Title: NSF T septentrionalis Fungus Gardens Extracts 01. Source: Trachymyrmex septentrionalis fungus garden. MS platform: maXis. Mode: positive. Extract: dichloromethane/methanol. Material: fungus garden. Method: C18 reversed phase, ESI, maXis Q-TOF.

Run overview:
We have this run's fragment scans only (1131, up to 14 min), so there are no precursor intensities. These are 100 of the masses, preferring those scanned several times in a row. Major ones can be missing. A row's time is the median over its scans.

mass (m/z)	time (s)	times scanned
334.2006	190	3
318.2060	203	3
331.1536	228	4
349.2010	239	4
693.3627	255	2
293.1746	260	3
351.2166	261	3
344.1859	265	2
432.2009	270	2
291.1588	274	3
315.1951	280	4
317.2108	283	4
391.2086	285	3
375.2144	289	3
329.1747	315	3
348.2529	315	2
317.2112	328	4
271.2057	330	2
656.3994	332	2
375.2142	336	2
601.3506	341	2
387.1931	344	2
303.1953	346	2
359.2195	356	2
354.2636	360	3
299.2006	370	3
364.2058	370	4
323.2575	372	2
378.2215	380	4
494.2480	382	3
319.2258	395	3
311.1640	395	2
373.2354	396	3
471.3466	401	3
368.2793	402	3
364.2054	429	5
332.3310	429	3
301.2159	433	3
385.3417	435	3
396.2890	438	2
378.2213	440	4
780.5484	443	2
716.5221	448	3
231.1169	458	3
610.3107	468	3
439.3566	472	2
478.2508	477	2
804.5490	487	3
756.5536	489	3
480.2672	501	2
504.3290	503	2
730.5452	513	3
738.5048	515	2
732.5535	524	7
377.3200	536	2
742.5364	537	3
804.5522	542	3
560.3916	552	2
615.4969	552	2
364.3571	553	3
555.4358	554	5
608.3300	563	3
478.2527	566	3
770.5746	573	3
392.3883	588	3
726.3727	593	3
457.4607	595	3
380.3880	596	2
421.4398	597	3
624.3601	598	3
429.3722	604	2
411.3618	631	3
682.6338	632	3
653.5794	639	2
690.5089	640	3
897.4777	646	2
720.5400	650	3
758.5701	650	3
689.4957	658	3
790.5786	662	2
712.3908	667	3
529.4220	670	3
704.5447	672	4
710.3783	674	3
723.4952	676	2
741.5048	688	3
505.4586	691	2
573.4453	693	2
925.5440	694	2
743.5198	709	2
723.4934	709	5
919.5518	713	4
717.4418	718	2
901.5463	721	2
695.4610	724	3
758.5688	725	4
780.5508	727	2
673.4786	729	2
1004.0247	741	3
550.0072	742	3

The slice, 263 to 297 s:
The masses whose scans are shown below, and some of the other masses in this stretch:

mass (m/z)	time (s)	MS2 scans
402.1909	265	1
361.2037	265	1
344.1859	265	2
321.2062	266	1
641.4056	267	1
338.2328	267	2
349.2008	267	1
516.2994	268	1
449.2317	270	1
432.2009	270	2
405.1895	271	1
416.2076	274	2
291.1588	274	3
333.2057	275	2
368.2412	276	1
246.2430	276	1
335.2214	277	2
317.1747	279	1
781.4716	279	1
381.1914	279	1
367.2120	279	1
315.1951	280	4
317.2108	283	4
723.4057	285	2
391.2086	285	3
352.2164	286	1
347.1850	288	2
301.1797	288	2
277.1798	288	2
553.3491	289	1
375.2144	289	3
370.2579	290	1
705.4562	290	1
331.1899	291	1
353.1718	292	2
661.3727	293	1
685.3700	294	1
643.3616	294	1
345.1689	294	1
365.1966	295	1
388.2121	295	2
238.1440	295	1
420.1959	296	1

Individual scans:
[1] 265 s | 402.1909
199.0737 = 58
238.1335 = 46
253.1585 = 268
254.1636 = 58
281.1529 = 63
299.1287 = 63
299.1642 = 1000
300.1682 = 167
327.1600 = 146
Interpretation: Composition C22H28NO6+; not identified further. Estimated probability 0.92.
Peak assignments: 253.1585 = C18H21O+ loss of C4H7NO5; 281.1529 = C19H21O2+ loss of C3H7NO4; 299.1287 = C18H19O4+ loss of C4H9NO2; 299.1642 = C19H23O3+ loss of C3H5NO3; 327.1600 = C20H23O4+ loss of C2H5NO2

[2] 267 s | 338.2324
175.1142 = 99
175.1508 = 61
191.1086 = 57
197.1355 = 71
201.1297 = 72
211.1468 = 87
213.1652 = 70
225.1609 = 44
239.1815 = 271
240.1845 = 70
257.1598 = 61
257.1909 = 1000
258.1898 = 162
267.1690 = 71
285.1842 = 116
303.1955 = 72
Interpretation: Composition C19H32NO4+; not identified further. Estimated probability 0.98.
Peak assignments: 257.1909 = C18H25O+; 285.1842 = C19H25O2+ loss of 2 H2O + NH3; 303.1955 = C19H27O3+ loss of H2O + NH3

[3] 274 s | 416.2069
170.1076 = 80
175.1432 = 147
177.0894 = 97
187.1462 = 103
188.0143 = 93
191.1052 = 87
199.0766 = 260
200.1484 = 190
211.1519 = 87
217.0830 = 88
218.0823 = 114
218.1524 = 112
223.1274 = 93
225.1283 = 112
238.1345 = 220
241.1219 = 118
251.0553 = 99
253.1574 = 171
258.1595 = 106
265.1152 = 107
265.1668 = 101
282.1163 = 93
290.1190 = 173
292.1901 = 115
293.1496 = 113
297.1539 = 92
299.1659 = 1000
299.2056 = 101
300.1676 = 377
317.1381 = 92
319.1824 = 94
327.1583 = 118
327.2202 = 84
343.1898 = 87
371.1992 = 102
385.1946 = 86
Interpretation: Ion formula probably C23H30NO6+. This scan alone may not settle the call.

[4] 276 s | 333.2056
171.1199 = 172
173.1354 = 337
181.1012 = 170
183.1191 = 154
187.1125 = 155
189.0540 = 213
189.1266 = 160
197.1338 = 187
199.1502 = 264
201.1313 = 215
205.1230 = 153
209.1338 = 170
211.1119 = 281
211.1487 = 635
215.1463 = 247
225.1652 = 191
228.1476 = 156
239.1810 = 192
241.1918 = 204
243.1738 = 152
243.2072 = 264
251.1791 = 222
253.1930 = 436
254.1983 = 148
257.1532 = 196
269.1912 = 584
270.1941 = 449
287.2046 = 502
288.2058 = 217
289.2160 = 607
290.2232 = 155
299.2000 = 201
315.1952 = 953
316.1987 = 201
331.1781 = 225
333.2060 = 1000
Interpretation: Ion C20H29O4+, likely [M+H]+ of C20H28O4; structure open.

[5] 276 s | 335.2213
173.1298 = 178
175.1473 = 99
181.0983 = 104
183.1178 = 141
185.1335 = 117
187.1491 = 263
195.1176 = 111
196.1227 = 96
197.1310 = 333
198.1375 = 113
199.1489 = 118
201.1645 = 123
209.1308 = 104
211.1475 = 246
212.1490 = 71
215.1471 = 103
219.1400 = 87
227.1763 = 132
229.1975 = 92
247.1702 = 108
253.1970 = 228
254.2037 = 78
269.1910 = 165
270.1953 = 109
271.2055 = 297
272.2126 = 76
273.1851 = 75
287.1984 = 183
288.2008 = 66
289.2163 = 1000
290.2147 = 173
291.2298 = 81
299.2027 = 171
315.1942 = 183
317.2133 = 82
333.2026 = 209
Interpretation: Composition C20H31O4+; not identified further. This scan alone may not settle the call.

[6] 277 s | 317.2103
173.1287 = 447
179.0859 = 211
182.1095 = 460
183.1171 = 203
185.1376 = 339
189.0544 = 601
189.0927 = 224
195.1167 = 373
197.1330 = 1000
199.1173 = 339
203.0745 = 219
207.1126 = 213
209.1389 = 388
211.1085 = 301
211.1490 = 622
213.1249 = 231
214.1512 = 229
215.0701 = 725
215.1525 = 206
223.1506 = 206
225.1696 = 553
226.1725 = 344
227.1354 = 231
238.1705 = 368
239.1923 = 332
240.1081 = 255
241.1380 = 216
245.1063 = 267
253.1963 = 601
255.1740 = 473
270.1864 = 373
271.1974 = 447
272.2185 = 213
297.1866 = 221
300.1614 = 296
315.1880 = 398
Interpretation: Composition C20H29O3+; not identified further. Much of the strong signal is not assigned to this ion.

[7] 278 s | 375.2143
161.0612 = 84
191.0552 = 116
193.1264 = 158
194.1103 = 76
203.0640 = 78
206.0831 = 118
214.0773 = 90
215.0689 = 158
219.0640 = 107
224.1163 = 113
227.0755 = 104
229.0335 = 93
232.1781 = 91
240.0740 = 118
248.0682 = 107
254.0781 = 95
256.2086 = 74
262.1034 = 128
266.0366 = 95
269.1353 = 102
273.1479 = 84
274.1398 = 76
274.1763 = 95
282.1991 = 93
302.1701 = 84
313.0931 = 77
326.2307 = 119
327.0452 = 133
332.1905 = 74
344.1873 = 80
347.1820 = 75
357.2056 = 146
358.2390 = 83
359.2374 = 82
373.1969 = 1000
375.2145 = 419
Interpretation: Ion formula probably C20H32NaO5+.

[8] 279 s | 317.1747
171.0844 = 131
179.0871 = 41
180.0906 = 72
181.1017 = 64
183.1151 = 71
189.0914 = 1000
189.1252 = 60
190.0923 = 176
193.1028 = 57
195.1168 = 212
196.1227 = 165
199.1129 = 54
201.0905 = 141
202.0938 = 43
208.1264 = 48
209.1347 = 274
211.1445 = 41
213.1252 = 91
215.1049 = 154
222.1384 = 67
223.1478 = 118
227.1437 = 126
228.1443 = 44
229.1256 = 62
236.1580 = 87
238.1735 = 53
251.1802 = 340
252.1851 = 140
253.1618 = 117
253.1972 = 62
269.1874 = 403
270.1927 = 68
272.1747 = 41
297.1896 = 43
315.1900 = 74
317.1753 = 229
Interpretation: Composition C19H25O4+; not identified further. This scan alone may not settle the call.

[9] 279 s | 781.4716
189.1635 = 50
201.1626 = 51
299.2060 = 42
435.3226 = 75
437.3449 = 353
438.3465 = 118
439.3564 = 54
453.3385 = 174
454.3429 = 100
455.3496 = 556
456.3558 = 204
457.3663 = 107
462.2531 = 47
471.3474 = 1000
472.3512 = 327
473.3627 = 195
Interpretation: Ion C42H69O13+, likely [M+H]+ of C42H68O13; structure open. Estimated probability 0.94.
Peak assignments: 189.1635 = C14H21+; 437.3449 = C23H49O7+; 439.3564 = C30H47O2+; 454.3429 = C30H46O3+•; 455.3496 = C30H47O3+; 457.3663 = C30H49O3+; 471.3474 = C30H47O4+; 473.3627 = C30H49O4+

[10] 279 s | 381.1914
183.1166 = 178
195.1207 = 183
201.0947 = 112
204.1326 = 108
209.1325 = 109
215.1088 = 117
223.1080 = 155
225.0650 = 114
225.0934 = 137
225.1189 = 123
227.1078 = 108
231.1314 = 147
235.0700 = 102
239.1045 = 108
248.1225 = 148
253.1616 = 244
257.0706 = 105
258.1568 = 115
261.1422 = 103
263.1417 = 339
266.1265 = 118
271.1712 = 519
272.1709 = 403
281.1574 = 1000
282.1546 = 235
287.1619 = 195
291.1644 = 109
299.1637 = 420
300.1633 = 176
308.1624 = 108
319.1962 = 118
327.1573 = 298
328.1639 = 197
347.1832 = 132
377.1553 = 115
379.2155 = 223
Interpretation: Composition C20H29O7+; not identified further. This scan alone may not settle the call. Much of the strong signal is not assigned to this ion.

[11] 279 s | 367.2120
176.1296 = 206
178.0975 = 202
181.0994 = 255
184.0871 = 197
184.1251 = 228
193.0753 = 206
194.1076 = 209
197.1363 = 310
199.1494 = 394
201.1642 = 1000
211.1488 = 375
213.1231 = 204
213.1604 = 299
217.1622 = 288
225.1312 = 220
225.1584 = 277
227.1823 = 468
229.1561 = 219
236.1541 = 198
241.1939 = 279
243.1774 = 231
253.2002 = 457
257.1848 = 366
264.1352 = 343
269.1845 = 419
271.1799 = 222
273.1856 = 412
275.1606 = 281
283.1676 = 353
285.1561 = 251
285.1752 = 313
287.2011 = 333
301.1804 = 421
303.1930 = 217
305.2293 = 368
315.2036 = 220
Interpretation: Ion formula probably C20H31O6+. This scan alone may not settle the call.

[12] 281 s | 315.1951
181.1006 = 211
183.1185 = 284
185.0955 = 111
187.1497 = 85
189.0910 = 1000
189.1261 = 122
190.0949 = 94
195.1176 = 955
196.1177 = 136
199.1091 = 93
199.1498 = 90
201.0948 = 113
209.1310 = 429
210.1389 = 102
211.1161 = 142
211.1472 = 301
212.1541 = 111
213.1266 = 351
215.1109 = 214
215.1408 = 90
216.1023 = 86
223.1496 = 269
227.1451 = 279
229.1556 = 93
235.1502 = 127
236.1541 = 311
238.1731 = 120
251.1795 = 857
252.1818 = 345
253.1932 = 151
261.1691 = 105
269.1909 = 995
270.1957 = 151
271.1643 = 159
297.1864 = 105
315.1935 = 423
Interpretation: Composition C20H27O3+; not identified further. Estimated probability 1.00.
Peak assignments: 181.1006 = C14H13+ loss of C6H14O3; 185.0955 = C13H13O+ loss of C7H14O2; 189.0910 = C12H13O2+ loss of C8H14O; 195.1176 = C15H15+ loss of C5H12O3; 211.1472 = C16H19+ loss of C4H8O3; 213.1266 = C15H17O+ loss of C5H10O2; 251.1795 = C19H23+ loss of CH2O2 + H2O; 269.1909 = C19H25O+ loss of CH2O2; 315.1935 = precursor

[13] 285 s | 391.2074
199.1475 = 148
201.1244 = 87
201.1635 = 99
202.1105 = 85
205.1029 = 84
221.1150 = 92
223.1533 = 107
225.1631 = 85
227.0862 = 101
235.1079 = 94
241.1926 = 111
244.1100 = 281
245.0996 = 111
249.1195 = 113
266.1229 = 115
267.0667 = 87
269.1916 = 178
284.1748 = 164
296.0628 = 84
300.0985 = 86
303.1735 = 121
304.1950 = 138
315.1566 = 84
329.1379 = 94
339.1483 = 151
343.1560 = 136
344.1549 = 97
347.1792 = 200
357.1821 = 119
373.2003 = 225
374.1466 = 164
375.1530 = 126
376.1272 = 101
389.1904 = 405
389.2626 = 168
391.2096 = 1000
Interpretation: Ion formula probably C20H32NaO6+. This scan alone may not settle the call.

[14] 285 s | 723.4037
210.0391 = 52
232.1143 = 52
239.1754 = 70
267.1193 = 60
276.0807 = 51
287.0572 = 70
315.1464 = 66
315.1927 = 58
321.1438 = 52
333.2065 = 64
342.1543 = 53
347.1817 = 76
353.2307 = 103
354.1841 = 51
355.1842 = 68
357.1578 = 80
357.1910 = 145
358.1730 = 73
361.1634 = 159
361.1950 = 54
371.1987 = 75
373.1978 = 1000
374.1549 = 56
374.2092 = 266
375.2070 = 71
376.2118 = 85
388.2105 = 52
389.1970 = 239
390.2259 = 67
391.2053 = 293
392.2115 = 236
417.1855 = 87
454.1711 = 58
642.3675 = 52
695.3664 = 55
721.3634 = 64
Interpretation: Ion formula probably C40H60NaO10+. This scan alone may not settle the call. Estimated probability 0.83.
Peak assignments: 267.1193 = C12H20NaO5+; 315.1927 = C18H28NaO3+; 333.2065 = C20H29O4+; 347.1817 = C18H28NaO5+; 357.1910 = C18H29O7+; 361.1950 = C28H25+; 373.1978 = C20H30NaO5+; 374.2092 = C22H30O5+•; 389.1970 = C22H29O6+; 391.2053 = C29H27O+

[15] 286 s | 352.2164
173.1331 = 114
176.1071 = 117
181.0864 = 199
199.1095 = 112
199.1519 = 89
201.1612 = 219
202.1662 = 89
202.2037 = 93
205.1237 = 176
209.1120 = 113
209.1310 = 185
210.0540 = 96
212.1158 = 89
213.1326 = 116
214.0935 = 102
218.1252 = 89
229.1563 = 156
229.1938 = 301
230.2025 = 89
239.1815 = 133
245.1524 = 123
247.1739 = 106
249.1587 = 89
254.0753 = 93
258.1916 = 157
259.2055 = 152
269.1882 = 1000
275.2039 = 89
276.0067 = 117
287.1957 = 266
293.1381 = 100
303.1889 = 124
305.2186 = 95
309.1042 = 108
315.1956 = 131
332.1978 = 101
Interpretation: No confident formula. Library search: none.

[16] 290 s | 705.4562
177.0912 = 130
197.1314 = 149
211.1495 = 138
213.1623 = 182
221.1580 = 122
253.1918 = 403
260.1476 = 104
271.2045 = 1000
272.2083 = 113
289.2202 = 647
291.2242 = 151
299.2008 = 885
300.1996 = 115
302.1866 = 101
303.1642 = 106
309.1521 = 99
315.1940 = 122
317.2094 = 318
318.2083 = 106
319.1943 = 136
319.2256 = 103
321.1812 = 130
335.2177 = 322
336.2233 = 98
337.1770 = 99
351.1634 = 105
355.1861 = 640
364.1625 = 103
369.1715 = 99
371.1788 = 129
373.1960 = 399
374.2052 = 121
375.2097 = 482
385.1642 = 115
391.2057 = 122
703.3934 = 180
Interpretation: Composition C40H65O10+; not identified further. Estimated probability 0.95.
Peak assignments: 177.0912 = C11H13O2+; 197.1314 = C15H17+; 271.2045 = C19H27O+; 299.2008 = C20H27O2+; 302.1866 = C19H26O3+•; 315.1940 = C20H27O3+; 317.2094 = C20H29O3+; 319.2256 = C20H31O3+; 351.1634 = C15H27O9+; 371.1788 = C29H23+; 373.1960 = C29H25+; 375.2097 = C29H27+; 385.1642 = C22H25O6+

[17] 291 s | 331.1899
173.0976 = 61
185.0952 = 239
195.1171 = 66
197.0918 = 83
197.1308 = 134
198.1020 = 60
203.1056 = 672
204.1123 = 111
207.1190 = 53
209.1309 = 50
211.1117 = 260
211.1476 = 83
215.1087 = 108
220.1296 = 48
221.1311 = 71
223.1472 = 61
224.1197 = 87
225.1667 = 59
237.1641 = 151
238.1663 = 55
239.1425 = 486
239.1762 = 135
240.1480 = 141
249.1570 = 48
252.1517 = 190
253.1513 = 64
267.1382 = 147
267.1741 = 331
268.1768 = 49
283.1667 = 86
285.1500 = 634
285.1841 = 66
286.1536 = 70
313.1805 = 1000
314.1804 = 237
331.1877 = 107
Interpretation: Likely 15-Hydroxy-7-oxodehydroabietic acid, CC(C)(O)c1ccc2c(c1)C(=O)CC1C(C)(C(=O)O)CCCC21C or a close isomer (C20H26O4, [M+H]+). Estimated probability 0.76. Class: Prenol lipids.
Chance of each structure for C20H26O4 [M+H]+: 15-Hydroxy-7-oxodehydroabietic acid, CC(C)(O)c1ccc2c(c1)C(=O)CC1C(C)(C(=O)O)CCCC21C: 27%; something else: 73%
Peak assignments: 185.0952 = C13H13O+ loss of C7H14O3; 195.1171 = C15H15+ loss of C5H12O4; 203.1056 = C13H15O2+ loss of C7H12O2; 211.1117 = C15H15O+ loss of C5H12O3; 211.1476 = C16H19+ loss of C4H8O4; 223.1472 = C17H19+ loss of C3H8O4; 237.1641 = C18H21+ loss of C2H6O4; 239.1425 = C17H19O+ loss of C3H8O3; 252.1517 = C18H20O+•; 267.1382 = C18H19O2+; 267.1741 = C19H23O+ loss of CH2O2 + H2O; 285.1841 = C19H25O2+ loss of CH2O2; 313.1805 = C20H25O3+ loss of H2O; 331.1877 = precursor

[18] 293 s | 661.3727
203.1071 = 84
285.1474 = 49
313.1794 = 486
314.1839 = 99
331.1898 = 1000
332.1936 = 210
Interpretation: Appears at about the same time as scan 17, and the two masses fit one molecule, C20H26O4, as [M+H]+ there and [2M+H]+ here. The ion is then C40H53O8+.
Peak assignments: 203.1071 = C13H15O2+; 285.1474 = C18H21O3+; 313.1794 = C20H25O3+; 331.1898 = C20H27O4+

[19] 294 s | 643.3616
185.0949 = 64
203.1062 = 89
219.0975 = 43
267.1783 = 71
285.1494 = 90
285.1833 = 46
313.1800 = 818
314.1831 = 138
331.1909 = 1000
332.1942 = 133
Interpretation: Composition C40H51O7+; not identified further. This ion alone may not settle the call. Estimated probability 0.94.
Peak assignments: 203.1062 = C13H15O2+; 285.1494 = C18H21O3+; 285.1833 = C19H25O2+; 313.1800 = C20H25O3+; 331.1909 = C20H27O4+

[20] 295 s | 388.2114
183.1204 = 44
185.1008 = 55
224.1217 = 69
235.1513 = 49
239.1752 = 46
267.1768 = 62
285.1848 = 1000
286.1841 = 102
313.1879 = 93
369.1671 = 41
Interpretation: Composition C22H30NO5+; not identified further. Estimated probability 0.95.
Peak assignments: 285.1848 = C19H25O2+ loss of C3H5NO3

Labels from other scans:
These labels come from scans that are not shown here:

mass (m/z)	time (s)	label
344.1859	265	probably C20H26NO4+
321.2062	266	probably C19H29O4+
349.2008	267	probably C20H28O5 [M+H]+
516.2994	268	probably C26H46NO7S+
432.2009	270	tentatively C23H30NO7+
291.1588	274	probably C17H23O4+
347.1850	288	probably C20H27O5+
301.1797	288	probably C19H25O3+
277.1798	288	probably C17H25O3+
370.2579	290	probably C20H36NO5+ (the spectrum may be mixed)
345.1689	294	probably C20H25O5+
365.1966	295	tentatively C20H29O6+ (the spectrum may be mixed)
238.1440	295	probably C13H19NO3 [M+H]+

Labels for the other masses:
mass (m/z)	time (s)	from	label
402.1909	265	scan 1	C22H28NO6+
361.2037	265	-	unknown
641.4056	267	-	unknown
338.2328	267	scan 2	C19H32NO4+
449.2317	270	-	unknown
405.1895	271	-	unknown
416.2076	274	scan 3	tentatively C23H30NO6+
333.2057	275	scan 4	probably C20H28O4 [M+H]+
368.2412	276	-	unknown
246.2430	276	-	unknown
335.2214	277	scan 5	probably C20H31O4+
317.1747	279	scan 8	probably C19H25O4+
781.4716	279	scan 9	probably C42H68O13 [M+H]+
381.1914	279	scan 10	probably C20H29O7+ (the spectrum may be mixed)
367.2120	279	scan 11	tentatively C20H31O6+
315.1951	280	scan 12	C20H27O3+
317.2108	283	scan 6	probably C20H29O3+ (the spectrum may be mixed)
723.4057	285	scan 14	tentatively C40H60NaO10+
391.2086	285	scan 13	tentatively C20H32NaO6+
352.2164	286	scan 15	unknown
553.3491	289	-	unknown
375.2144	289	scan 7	tentatively C20H32NaO5+
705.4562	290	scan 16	C40H65O10+
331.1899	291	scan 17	likely 15-Hydroxy-7-oxodehydroabietic acid or an isomer, C20H26O4 [M+H]+
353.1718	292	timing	probably [M+Na]+ of the molecule that gives 331.1899 (likely 15-Hydroxy-7-oxodehydroabietic acid or an isomer)
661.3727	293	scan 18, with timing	probably [2M+H]+ of the molecule that gives 331.1899 (likely 15-Hydroxy-7-oxodehydroabietic acid or an isomer)
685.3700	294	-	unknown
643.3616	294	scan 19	probably C40H51O7+
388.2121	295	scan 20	C22H30NO5+
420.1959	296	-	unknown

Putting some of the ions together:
- At 291 s, 3 masses probably come from one molecule, likely 15-Hydroxy-7-oxodehydroabietic acid or an isomer (C20H26O4): 331.1899 [M+H]+, 353.1718 [M+Na]+ and 661.3727 [2M+H]+.